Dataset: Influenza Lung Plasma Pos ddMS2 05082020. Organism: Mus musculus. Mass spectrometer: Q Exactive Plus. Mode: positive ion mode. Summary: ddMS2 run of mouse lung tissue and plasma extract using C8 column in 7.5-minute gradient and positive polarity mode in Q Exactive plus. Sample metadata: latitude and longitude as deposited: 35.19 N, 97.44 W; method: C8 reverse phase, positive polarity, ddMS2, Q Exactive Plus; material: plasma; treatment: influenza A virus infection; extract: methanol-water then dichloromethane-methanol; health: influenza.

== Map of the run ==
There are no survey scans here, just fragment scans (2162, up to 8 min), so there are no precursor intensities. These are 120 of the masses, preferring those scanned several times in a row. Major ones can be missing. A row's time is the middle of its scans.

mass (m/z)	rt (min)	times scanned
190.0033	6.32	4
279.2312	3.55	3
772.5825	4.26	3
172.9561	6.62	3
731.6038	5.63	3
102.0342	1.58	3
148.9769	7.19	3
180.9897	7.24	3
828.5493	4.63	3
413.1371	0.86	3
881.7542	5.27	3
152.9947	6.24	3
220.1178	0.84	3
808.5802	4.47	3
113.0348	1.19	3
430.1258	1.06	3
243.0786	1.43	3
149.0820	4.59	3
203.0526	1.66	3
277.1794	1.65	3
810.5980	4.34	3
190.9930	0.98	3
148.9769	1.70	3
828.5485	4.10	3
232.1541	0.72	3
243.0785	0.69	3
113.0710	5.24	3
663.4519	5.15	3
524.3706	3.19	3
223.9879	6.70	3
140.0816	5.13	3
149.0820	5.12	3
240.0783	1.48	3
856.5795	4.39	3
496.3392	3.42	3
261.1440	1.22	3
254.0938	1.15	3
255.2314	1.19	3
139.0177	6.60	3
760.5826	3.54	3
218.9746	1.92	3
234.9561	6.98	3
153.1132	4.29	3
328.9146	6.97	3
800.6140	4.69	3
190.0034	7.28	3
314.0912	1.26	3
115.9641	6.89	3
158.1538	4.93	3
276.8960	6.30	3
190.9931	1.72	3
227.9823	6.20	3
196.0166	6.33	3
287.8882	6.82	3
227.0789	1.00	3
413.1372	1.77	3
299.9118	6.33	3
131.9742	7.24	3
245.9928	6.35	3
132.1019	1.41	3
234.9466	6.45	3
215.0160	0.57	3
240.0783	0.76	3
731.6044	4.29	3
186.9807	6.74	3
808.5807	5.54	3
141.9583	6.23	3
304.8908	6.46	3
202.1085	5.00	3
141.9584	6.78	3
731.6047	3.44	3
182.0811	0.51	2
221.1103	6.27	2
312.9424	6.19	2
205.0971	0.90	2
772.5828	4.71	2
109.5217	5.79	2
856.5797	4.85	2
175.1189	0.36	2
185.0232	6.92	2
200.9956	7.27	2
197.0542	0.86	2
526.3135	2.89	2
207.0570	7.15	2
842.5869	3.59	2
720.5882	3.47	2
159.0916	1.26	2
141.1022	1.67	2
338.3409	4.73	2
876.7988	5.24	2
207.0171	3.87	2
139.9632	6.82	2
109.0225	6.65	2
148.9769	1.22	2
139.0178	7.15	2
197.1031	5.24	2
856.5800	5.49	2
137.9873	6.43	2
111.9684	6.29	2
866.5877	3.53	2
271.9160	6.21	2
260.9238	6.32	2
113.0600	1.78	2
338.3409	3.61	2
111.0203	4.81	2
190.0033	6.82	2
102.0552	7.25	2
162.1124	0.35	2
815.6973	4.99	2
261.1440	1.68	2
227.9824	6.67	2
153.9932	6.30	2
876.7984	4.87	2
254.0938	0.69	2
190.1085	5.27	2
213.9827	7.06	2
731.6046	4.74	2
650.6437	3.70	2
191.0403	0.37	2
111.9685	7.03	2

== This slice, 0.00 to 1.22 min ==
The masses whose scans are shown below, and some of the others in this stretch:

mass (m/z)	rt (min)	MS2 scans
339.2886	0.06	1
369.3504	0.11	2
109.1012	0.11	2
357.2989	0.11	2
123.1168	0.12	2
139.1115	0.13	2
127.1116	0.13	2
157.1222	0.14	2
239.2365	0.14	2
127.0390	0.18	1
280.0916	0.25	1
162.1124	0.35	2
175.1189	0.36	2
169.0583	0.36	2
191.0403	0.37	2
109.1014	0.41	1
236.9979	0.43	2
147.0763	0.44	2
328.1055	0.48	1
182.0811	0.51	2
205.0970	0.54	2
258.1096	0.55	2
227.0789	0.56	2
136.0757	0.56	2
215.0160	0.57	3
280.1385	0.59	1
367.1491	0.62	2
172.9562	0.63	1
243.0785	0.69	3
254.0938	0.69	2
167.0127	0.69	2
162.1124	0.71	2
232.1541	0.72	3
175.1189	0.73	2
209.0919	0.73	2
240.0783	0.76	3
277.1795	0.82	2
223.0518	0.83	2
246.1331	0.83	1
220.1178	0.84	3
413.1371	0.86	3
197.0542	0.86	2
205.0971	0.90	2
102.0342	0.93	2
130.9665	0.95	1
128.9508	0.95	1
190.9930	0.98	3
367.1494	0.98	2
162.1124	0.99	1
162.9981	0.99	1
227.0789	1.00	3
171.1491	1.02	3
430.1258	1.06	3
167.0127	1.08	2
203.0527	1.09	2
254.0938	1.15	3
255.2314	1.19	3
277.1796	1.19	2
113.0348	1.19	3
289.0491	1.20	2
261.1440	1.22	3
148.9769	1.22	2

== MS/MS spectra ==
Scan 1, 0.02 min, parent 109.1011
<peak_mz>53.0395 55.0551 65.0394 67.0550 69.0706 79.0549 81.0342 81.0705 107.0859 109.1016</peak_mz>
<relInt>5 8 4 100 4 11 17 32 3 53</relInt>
Composition C8H13+; not identified further. Estimated probability 1.00.
Assigned peaks: 109.1016: C8H13+ precursor | 81.0705: C6H9+ loss of C2H4 | 79.0549: C6H7+ loss of C2H6 | 67.0550: C5H7+ loss of C3H6 | 55.0551: C4H7+ loss of C4H6 | 53.0395: C4H5+ loss of C4H8

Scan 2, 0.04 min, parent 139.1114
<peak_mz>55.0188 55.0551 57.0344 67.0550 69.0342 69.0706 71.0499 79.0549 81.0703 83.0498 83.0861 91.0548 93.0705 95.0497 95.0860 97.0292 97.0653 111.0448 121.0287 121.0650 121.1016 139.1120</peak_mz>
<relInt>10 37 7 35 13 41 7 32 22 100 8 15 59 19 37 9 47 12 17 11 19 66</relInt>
Composition C9H15O+; not identified further. Estimated probability 1.00.
Assigned peaks: 139.1120: C9H15O+ precursor | 121.1016: C9H13+ loss of H2O | 97.0653: C6H9O+ loss of C3H6 | 95.0860: C7H11+ loss of C2H4O | 95.0497: C6H7O+ loss of C3H8 | 93.0705: C7H9+ loss of C2H6O | 91.0548: C7H7+ | 83.0861: C6H11+ loss of C3H4O | 83.0498: C5H7O+ loss of C4H8 | 81.0703: C6H9+ loss of C3H6O | 79.0549: C6H7+ loss of C3H8O | 71.0499: C4H7O+ loss of C5H8 | 69.0706: C5H9+ loss of C4H6O | 69.0342: C4H5O+ loss of C5H10 | 67.0550: C5H7+ loss of C4H8O | 57.0344: C3H5O+ loss of C6H10 | 55.0551: C4H7+ loss of C5H8O | 55.0188: C3H3O+ loss of C6H12

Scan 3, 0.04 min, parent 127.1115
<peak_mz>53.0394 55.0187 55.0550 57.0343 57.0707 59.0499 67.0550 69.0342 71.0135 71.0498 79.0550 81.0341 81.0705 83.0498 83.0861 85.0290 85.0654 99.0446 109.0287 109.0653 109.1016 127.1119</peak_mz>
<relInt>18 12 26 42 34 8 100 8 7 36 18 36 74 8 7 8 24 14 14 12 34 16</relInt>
Composition C8H15O+; not identified further. Estimated probability 1.00.
Assigned peaks: 127.1119: C8H15O+ precursor | 109.1016: C8H13+ loss of H2O | 85.0654: C5H9O+ loss of C3H6 | 83.0861: C6H11+ loss of C2H4O | 83.0498: C5H7O+ loss of C3H8 | 81.0705: C6H9+ loss of C2H6O | 79.0550: C6H7+ | 71.0498: C4H7O+ loss of C4H8 | 69.0342: C4H5O+ loss of C4H10 | 67.0550: C5H7+ loss of C3H8O | 59.0499: C3H7O+ loss of C5H8 | 57.0707: C4H9+ loss of C4H6O | 57.0343: C3H5O+ loss of C5H10 | 55.0550: C4H7+ loss of C4H8O | 55.0187: C3H3O+ loss of C5H12 | 53.0394: C4H5+ loss of C4H10O

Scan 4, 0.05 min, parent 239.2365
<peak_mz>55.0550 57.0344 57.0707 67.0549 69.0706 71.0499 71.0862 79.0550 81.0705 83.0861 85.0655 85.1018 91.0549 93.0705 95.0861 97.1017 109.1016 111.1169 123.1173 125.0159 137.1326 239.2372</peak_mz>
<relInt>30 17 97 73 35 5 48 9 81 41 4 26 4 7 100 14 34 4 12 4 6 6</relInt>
Composition C16H31O+; not identified further. Estimated probability 1.00.
Assigned peaks: 239.2372: C16H31O+ precursor | 137.1326: C10H17+ loss of C6H14O | 123.1173: C9H15+ loss of C7H16O | 109.1016: C8H13+ loss of C8H18O | 97.1017: C7H13+ loss of C9H18O | 95.0861: C7H11+ loss of C9H20O | 93.0705: C7H9+ | 85.1018: C6H13+ loss of C10H18O | 83.0861: C6H11+ loss of C10H20O | 81.0705: C6H9+ loss of C10H22O | 79.0550: C6H7+ | 71.0862: C5H11+ loss of C11H20O | 71.0499: C4H7O+ loss of C12H24 | 69.0706: C5H9+ loss of C11H22O | 67.0549: C5H7+ loss of C11H24O | 57.0707: C4H9+ loss of C12H22O | 57.0344: C3H5O+ loss of C13H26 | 55.0550: C4H7+ loss of C12H24O

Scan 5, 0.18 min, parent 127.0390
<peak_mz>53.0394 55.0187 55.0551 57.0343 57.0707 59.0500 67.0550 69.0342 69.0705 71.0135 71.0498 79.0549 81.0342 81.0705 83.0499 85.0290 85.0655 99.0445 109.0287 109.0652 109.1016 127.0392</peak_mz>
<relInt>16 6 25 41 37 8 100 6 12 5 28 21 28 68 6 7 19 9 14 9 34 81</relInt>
Composition C6H7O3+; not identified further. Estimated probability 1.00.
Assigned peaks: 127.0392: C6H7O3+ precursor | 109.0287: C6H5O2+ loss of H2O | 99.0445: C5H7O2+ loss of CO | 85.0290: C4H5O2+ loss of C2H2O | 83.0499: C5H7O+ loss of CO2 | 81.0342: C5H5O+ loss of CH2O2 | 71.0498: C4H7O+ loss of C2O2 | 71.0135: C3H3O2+ loss of C3H4O | 69.0342: C4H5O+ loss of C2H2O2 | 57.0343: C3H5O+ loss of C3H2O2 | 55.0551: C4H7+ loss of C2O3 | 55.0187: C3H3O+ loss of C3H4O2 | 53.0394: C4H5+ loss of C2H2O3

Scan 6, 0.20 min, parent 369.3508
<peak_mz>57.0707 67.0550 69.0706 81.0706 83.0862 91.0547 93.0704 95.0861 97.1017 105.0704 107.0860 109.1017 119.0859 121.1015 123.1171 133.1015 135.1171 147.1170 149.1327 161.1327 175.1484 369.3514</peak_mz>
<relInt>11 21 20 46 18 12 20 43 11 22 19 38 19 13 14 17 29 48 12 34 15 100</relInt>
Composition C27H45+; not identified further. Estimated probability 1.00.
Assigned peaks: 369.3514: C27H45+ precursor | 175.1484: C13H19+ loss of C14H26 | 161.1327: C12H17+ | 149.1327: C11H17+ | 147.1170: C11H15+ | 135.1171: C10H15+ | 133.1015: C10H13+ | 123.1171: C9H15+ | 121.1015: C9H13+ | 119.0859: C9H11+ | 109.1017: C8H13+ | 107.0860: C8H11+ | 105.0704: C8H9+ | 97.1017: C7H13+ | 95.0861: C7H11+ | 93.0704: C7H9+ | 91.0547: C7H7+ | 83.0862: C6H11+ | 81.0706: C6H9+ | 69.0706: C5H9+ | 67.0550: C5H7+ | 57.0707: C4H9+

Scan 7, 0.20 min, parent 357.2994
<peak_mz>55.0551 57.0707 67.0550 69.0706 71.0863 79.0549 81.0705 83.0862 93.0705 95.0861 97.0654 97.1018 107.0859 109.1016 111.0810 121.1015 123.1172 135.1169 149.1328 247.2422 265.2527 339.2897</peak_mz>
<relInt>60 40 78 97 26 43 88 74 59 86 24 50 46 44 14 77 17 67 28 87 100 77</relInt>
[M+H]+ of MG 18:1, C21H40O4; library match, given at the level the spectrum supports. The chain is known only by its carbons and double bonds.
Assigned peaks: 339.2897: C21H39O3+ loss of H2O | 265.2527: C18H33O+ loss of C3H8O3 | 247.2422: C18H31+ | 149.1328: C11H17+ | 135.1169: C10H15+ | 123.1172: C9H15+ | 121.1015: C9H13+ | 111.0810: C7H11O+ | 109.1016: C8H13+ | 107.0859: C8H11+ | 97.1018: C7H13+ | 97.0654: C6H9O+ | 95.0861: C7H11+ | 93.0705: C7H9+ | 83.0862: C6H11+ | 81.0705: C6H9+ | 79.0549: C6H7+ | 71.0863: C5H11+ | 69.0706: C5H9+ | 67.0550: C5H7+ | 57.0707: C4H9+ | 55.0551: C4H7+

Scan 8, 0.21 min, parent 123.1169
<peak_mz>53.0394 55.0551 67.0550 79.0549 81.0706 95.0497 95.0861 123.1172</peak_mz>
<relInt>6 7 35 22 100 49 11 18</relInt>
Composition C9H15+; not identified further. Estimated probability 0.98.
Assigned peaks: 123.1172: C9H15+ precursor | 95.0861: C7H11+ loss of C2H4 | 81.0706: C6H9+ loss of C3H6 | 79.0549: C6H7+ loss of C3H8 | 67.0550: C5H7+ loss of C4H8 | 55.0551: C4H7+ loss of C5H8 | 53.0394: C4H5+ loss of C5H10

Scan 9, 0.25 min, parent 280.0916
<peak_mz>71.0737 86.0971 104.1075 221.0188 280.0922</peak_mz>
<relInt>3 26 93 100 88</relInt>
Neutral formula C8H20NO6P ([M+Na]+); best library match Glycero-3-phosphocholine, SMILES C[N+](C)(C)CCOP(=O)([O-])OCC(O)CO.
Assigned peaks: 280.0922: C8H20NNaO6P+ precursor | 221.0188: C5H11NaO6P+ (piece *CCOP(=O)([O-])OCC(O)CO) | 104.1075: C5H14NO+ choline | 86.0971: C5H12N+ loss of C3H8NaO6P

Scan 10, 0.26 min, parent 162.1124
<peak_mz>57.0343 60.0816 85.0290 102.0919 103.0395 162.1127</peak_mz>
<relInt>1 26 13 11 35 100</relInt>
Composition C7H16NO3+; not identified further. Estimated probability 1.00.
Assigned peaks: 162.1127: C7H16NO3+ precursor | 103.0395: C4H7O3+ loss of C3H9N | 102.0919: C5H12NO+ loss of C2H4O2 | 85.0290: C4H5O2+ | 60.0816: C3H10N+ loss of C4H6O3 | 57.0343: C3H5O+ loss of C4H11NO2

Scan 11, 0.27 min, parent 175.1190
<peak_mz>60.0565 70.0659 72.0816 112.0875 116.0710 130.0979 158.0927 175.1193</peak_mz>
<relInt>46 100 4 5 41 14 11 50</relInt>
[M+H]+, C6H14N4O2, N=C(N)NCCCC(N)C(=O)O, Arginine [level 2].
Assigned peaks: 175.1193: C6H15N4O2+ precursor | 158.0927: C6H12N3O2+ loss of NH3 | 130.0979: C5H12N3O+ loss of CH3NO | 116.0710: C5H10NO2+ (piece *CCCC(N)C(=O)O) | 112.0875: C5H10N3+ loss of CH5NO2 | 72.0816: C4H10N+ loss of C2H5N3O2 | 70.0659: C4H8N+ loss of C2H7N3O2

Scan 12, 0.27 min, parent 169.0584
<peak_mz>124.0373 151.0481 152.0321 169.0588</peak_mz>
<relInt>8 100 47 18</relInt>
[M+Na]+ of C5H10N2O3: Glutamine, NC(=O)CCC(N)C(=O)O. Estimated probability 0.94.
Possible structures for C5H10N2O3 [M+Na]+ (probability): Glutamine, NC(=O)CCC(N)C(=O)O 0.94 | other 0.06
Assigned peaks: 169.0588: C5H10N2NaO3+ precursor | 152.0321: C5H7NNaO3+ loss of NH3 | 151.0481: C5H8N2NaO2+ loss of H2O | 124.0373: C4H7NNaO2+ loss of CH3NO

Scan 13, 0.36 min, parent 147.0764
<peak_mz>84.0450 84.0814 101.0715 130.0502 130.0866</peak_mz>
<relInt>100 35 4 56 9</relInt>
Elutes with scan 12, and the two masses fit one molecule, C5H10N2O3, as [M+Na]+ there and [M+H]+ here. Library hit: Glutamine; C5H10N2O3; [M+H]+; N=C(O)CCC(N)C(=O)O.
Assigned peaks: 130.0502: C5H8NO3+ loss of NH3 | 101.0715: C4H9N2O+ loss of CH2O2 | 84.0450: C4H6NO+ loss of CH5NO2

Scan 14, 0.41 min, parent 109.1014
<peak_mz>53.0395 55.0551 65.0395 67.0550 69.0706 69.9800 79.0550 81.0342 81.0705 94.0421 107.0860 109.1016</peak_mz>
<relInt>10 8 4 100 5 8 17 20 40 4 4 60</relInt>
Composition C8H13+; not identified further. Estimated probability 1.00.
Assigned peaks: 109.1016: C8H13+ precursor | 81.0705: C6H9+ loss of C2H4 | 79.0550: C6H7+ loss of C2H6 | 69.0706: C5H9+ loss of C3H4 | 67.0550: C5H7+ loss of C3H6 | 55.0551: C4H7+ loss of C4H6 | 53.0395: C4H5+ loss of C4H8

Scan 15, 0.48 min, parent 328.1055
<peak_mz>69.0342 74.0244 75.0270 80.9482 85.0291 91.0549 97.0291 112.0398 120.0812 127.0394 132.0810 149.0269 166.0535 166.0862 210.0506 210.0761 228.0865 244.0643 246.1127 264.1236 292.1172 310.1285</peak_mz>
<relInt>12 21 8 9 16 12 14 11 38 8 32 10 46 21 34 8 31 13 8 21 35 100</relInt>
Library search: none. Formula: undetermined. Neutral losses: C6H10O5 to 166.0535. By mass alone: 132.0810 C9H10N+, 127.0394 C6H7O3+, 120.0812 C8H10N+, 112.0398 C5H6NO2+, 97.0291 C5H5O2+, 91.0549 C7H7+, 85.0291 C4H5O2+, 74.0244 C2H4NO2+, 69.0342 C4H5O+. Possible markers: 120.0812 (phenylalanine immonium).

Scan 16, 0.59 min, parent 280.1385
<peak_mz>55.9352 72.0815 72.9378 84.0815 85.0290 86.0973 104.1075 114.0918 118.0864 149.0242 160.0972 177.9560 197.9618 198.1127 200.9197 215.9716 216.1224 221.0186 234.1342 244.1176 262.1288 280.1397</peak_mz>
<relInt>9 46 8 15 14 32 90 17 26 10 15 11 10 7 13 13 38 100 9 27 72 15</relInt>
Ion C11H22NO7+, likely [M+H]+ of C11H21NO7; structure open. Estimated probability 0.96.
Possible structures for C11H21NO7 [M+H]+ (probability): N-(1-Deoxy-1-fructosyl)valine, CC(C)C(NCC1(O)OC(CO)C(O)C1O)C(=O)O 0.06 | N-(1-deoxy-fructopyranos-1-yl)-valine betaine, CC(C)C(NCC1(O)OCC(O)C(O)C1O)C(=O)O 0.06 | CC(C)C(NC(C=O)C(O)C(O)C(O)CO)C(=O)O 0.05 | CC(C)C(NCC(=O)C(O)C(O)C(O)CO)C(=O)O 0.05 | other 0.78
Assigned peaks: 280.1397: C11H22NO7+ precursor | 262.1288: C11H20NO6+ loss of H2O | 234.1342: C10H20NO5+ loss of CH2O2 | 198.1127: C10H16NO3+ | 160.0972: C7H14NO3+ loss of C4H8O4 | 149.0242: C8H5O3+ | 118.0864: C5H12NO2+ loss of C6H10O5 | 114.0918: C6H12NO+ loss of C5H10O6 | 104.1075: C5H14NO+ loss of C6H8O6 | 86.0973: C5H12N+ loss of C6H10O7 | 85.0290: C4H5O2+ loss of C7H17NO5 | 84.0815: C5H10N+ loss of C6H12O7 | 72.0815: C4H10N+

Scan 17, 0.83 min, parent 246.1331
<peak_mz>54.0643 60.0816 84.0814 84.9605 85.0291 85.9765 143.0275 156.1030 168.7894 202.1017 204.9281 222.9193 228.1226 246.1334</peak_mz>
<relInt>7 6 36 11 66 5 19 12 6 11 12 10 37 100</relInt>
Fragments are those of a acylcarnitine. Mass fits CAR 4:1;O, C11H19NO5, as [M+H]+.
Assigned peaks: 246.1334: C11H20NO5+ precursor | 156.1030: C8H14NO2+ loss of C3H6O3 | 85.0291: C4H5O2+ loss of C7H15NO3 | 84.0814: C5H10N+ loss of C6H10O5 | 60.0816: C3H10N+ loss of C8H10O5

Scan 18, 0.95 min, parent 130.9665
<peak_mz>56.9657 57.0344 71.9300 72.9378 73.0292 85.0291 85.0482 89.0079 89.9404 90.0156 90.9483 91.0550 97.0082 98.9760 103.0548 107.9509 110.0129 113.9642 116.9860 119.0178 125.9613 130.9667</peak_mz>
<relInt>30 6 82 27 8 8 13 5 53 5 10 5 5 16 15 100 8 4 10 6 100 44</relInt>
Likely inorganic or metal-containing ion. Estimated probability 0.80.

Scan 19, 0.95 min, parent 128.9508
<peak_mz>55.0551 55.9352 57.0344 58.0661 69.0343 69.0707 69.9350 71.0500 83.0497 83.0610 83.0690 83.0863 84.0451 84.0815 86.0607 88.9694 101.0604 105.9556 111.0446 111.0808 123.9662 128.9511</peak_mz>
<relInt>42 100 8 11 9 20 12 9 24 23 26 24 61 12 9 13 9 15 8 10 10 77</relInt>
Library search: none. Formula: undetermined.

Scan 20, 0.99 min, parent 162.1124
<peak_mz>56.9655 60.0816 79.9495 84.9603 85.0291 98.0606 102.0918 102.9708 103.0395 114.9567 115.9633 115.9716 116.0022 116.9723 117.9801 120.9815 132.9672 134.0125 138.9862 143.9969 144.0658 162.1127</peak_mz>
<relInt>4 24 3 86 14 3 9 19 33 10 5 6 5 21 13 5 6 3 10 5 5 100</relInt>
Composition C7H16NO3+; not identified further.

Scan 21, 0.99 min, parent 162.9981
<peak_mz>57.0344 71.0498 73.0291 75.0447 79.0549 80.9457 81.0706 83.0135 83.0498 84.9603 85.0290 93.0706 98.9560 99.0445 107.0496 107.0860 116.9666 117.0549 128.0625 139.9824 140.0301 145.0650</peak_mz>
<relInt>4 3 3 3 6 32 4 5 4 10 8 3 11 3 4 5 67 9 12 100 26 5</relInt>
Likely inorganic or metal-containing ion. This scan alone may not settle the call. Estimated probability 0.78.

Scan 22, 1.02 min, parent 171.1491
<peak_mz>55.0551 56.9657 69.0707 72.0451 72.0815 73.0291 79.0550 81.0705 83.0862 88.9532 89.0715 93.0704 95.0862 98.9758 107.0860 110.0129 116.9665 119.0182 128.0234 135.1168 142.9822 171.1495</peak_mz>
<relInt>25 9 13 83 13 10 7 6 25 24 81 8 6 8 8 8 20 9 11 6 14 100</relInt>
Tentatively 3-Cyclohexyl-1,1-dimethylurea, CN(C)C(=O)NC1CCCCC1 (C9H18N2O, [M+H]+). Estimated probability 0.53.
Possible structures for C9H18N2O [M+H]+ (probability): 3-Cyclohexyl-1,1-dimethylurea, CN(C)C(=O)NC1CCCCC1 0.53 | other 0.47
Assigned peaks: 171.1495: C9H19N2O+ precursor | 107.0860: C8H11+ | 95.0862: C7H11+ loss of C2H8N2O | 93.0704: C7H9+ | 89.0715: C3H9N2O+ loss of C6H10 | 83.0862: C6H11+ loss of C3H8N2O | 81.0705: C6H9+ loss of C3H10N2O | 79.0550: C6H7+ | 72.0815: C4H10N+ loss of C5H9NO | 72.0451: C3H6NO+ loss of C6H13N | 69.0707: C5H9+ loss of C4H10N2O | 55.0551: C4H7+ loss of C5H12N2O

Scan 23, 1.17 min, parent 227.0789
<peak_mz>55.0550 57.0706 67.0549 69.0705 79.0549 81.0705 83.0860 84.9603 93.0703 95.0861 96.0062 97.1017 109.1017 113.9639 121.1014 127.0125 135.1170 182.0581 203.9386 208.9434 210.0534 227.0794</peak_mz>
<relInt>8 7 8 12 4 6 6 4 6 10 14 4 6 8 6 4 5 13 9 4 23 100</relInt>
Likely Tryptophan, NC(Cc1c[nH]c2ccccc12)C(=O)O (C11H12N2O2, [M+Na]+). This scan alone may not settle the call. Estimated probability 0.71.
Possible structures for C11H12N2O2 [M+Na]+ (probability): Tryptophan, NC(Cc1c[nH]c2ccccc12)C(=O)O 0.71 | other 0.29
Assigned peaks: 227.0794: C11H12N2NaO2+ precursor | 210.0534: C11H9NNaO2+ loss of NH3 | 182.0581: C10H9NNaO+ loss of CH3NO | 96.0062: C2H3NNaO2+ loss of C9H9N | 95.0861: C7H11+ loss of C4HN2NaO2 | 93.0703: C7H9+ loss of C4H3N2NaO2 | 81.0705: C6H9+ loss of C5H3N2NaO2 | 79.0549: C6H7+ loss of C5H5N2NaO2 | 69.0705: C5H9+ loss of C6H3N2NaO2 | 67.0549: C5H7+ loss of C6H5N2NaO2 | 57.0706: C4H9+ loss of C7H3N2NaO2 | 55.0550: C4H7+ loss of C7H5N2NaO2

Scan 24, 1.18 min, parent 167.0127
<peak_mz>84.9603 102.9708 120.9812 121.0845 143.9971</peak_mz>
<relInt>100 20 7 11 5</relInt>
Likely inorganic or metal-containing ion. Estimated probability 0.80.

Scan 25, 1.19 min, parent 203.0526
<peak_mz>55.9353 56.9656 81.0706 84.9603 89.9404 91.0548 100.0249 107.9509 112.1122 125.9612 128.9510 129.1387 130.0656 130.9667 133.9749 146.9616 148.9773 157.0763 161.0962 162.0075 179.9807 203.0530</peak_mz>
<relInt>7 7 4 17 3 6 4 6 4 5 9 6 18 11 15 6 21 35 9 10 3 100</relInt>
Tentative composition C6H12NaO6+. The call may need more than this one scan.

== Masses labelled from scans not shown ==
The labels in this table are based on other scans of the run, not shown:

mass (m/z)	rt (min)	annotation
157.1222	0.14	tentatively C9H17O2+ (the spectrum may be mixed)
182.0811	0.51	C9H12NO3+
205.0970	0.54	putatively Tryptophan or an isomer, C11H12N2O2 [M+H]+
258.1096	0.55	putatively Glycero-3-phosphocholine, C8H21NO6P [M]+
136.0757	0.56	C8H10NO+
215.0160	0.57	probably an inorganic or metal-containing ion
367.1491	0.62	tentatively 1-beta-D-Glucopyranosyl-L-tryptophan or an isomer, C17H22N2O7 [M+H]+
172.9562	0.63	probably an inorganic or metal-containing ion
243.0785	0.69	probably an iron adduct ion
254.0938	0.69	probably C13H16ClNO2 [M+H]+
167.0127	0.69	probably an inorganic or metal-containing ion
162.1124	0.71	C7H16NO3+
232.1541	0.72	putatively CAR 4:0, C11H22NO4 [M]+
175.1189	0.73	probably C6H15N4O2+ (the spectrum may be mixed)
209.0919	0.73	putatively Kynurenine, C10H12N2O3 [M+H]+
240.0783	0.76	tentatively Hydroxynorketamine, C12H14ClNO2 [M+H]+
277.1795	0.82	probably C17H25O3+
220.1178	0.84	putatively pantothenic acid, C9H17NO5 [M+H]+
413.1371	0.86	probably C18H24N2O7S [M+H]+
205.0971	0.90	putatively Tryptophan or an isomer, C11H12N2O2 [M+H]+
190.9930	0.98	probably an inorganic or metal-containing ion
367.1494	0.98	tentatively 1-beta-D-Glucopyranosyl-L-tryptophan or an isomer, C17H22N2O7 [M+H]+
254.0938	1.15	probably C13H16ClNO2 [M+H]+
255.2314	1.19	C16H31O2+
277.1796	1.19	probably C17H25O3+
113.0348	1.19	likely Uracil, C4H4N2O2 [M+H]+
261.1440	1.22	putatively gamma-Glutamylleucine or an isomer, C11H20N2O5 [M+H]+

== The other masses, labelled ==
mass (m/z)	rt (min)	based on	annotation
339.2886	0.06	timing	probably [M+H-H2O]+ of the molecule that gives 357.2989 (putatively MG 18:1)
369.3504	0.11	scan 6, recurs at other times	C27H45+ (perhaps background, or a peak's tail)
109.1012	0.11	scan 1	C8H13+
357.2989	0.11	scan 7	putatively MG 18:1, C21H40O4 [M+H]+
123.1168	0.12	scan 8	C9H15+
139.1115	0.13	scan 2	C9H15O+
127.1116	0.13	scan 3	C8H15O+
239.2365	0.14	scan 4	C16H31O+
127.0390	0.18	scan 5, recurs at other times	C6H7O3+ (perhaps background, or a peak's tail)
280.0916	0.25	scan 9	putatively Glycero-3-phosphocholine, C8H20NO6P [M+Na]+
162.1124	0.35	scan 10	C7H16NO3+
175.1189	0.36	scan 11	putatively Arginine, C6H14N4O2 [M+H]+
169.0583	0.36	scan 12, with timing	probably [M+Na]+ of the molecule that gives 147.0763 (putatively Glutamine)
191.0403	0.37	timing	probably [M+2Na-H]+ of the molecule that gives 147.0763 (putatively Glutamine)
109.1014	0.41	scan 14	C8H13+
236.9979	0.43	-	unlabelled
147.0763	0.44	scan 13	putatively Glutamine, C5H10N2O3 [M+H]+
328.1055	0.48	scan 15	unlabelled
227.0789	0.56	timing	probably [M+Na]+ of the molecule that gives 205.0970 (putatively Tryptophan or an isomer)
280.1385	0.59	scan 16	probably C11H21NO7 [M+H]+
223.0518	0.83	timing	probably [M+H-NH3]+ of the molecule that gives 240.0783 (tentatively Hydroxynorketamine)
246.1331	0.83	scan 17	CAR 4:1;O, C11H19NO5 [M+H]+
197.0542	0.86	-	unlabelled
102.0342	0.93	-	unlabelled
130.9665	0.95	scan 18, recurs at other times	probably an inorganic or metal-containing ion (perhaps background, or a peak's tail)
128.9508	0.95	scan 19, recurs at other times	unlabelled (perhaps background, or a peak's tail)
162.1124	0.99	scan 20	probably C7H16NO3+
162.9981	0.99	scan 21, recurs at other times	probably an inorganic or metal-containing ion (perhaps background, or a peak's tail)
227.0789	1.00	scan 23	likely Tryptophan, C11H12N2O2 [M+Na]+
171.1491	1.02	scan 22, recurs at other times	tentatively 3-Cyclohexyl-1,1-dimethylurea, C9H18N2O [M+H]+ (perhaps background, or a peak's tail)
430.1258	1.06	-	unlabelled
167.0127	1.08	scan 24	probably an inorganic or metal-containing ion
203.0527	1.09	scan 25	tentatively C6H12NaO6+
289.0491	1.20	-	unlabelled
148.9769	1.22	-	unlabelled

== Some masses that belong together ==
- At 0.11 min, 2 masses probably come from one molecule, putatively MG 18:1 (C21H40O4): 357.2989 [M+H]+ and 339.2886 [M+H-H2O]+.
- At 0.44 min, 3 masses probably come from one molecule, putatively Glutamine (C5H10N2O3): 147.0763 [M+H]+, 169.0583 [M+Na]+ and 191.0403 [M+2Na-H]+.
- At 0.54 min, 2 masses probably come from one molecule, putatively Tryptophan or an isomer (C11H12N2O2): 205.0970 [M+H]+ and 227.0789 [M+Na]+.
- At 0.76 min, 2 masses probably come from one molecule, tentatively Hydroxynorketamine (C12H14ClNO2): 240.0783 [M+H]+ and 223.0518 [M+H-NH3]+.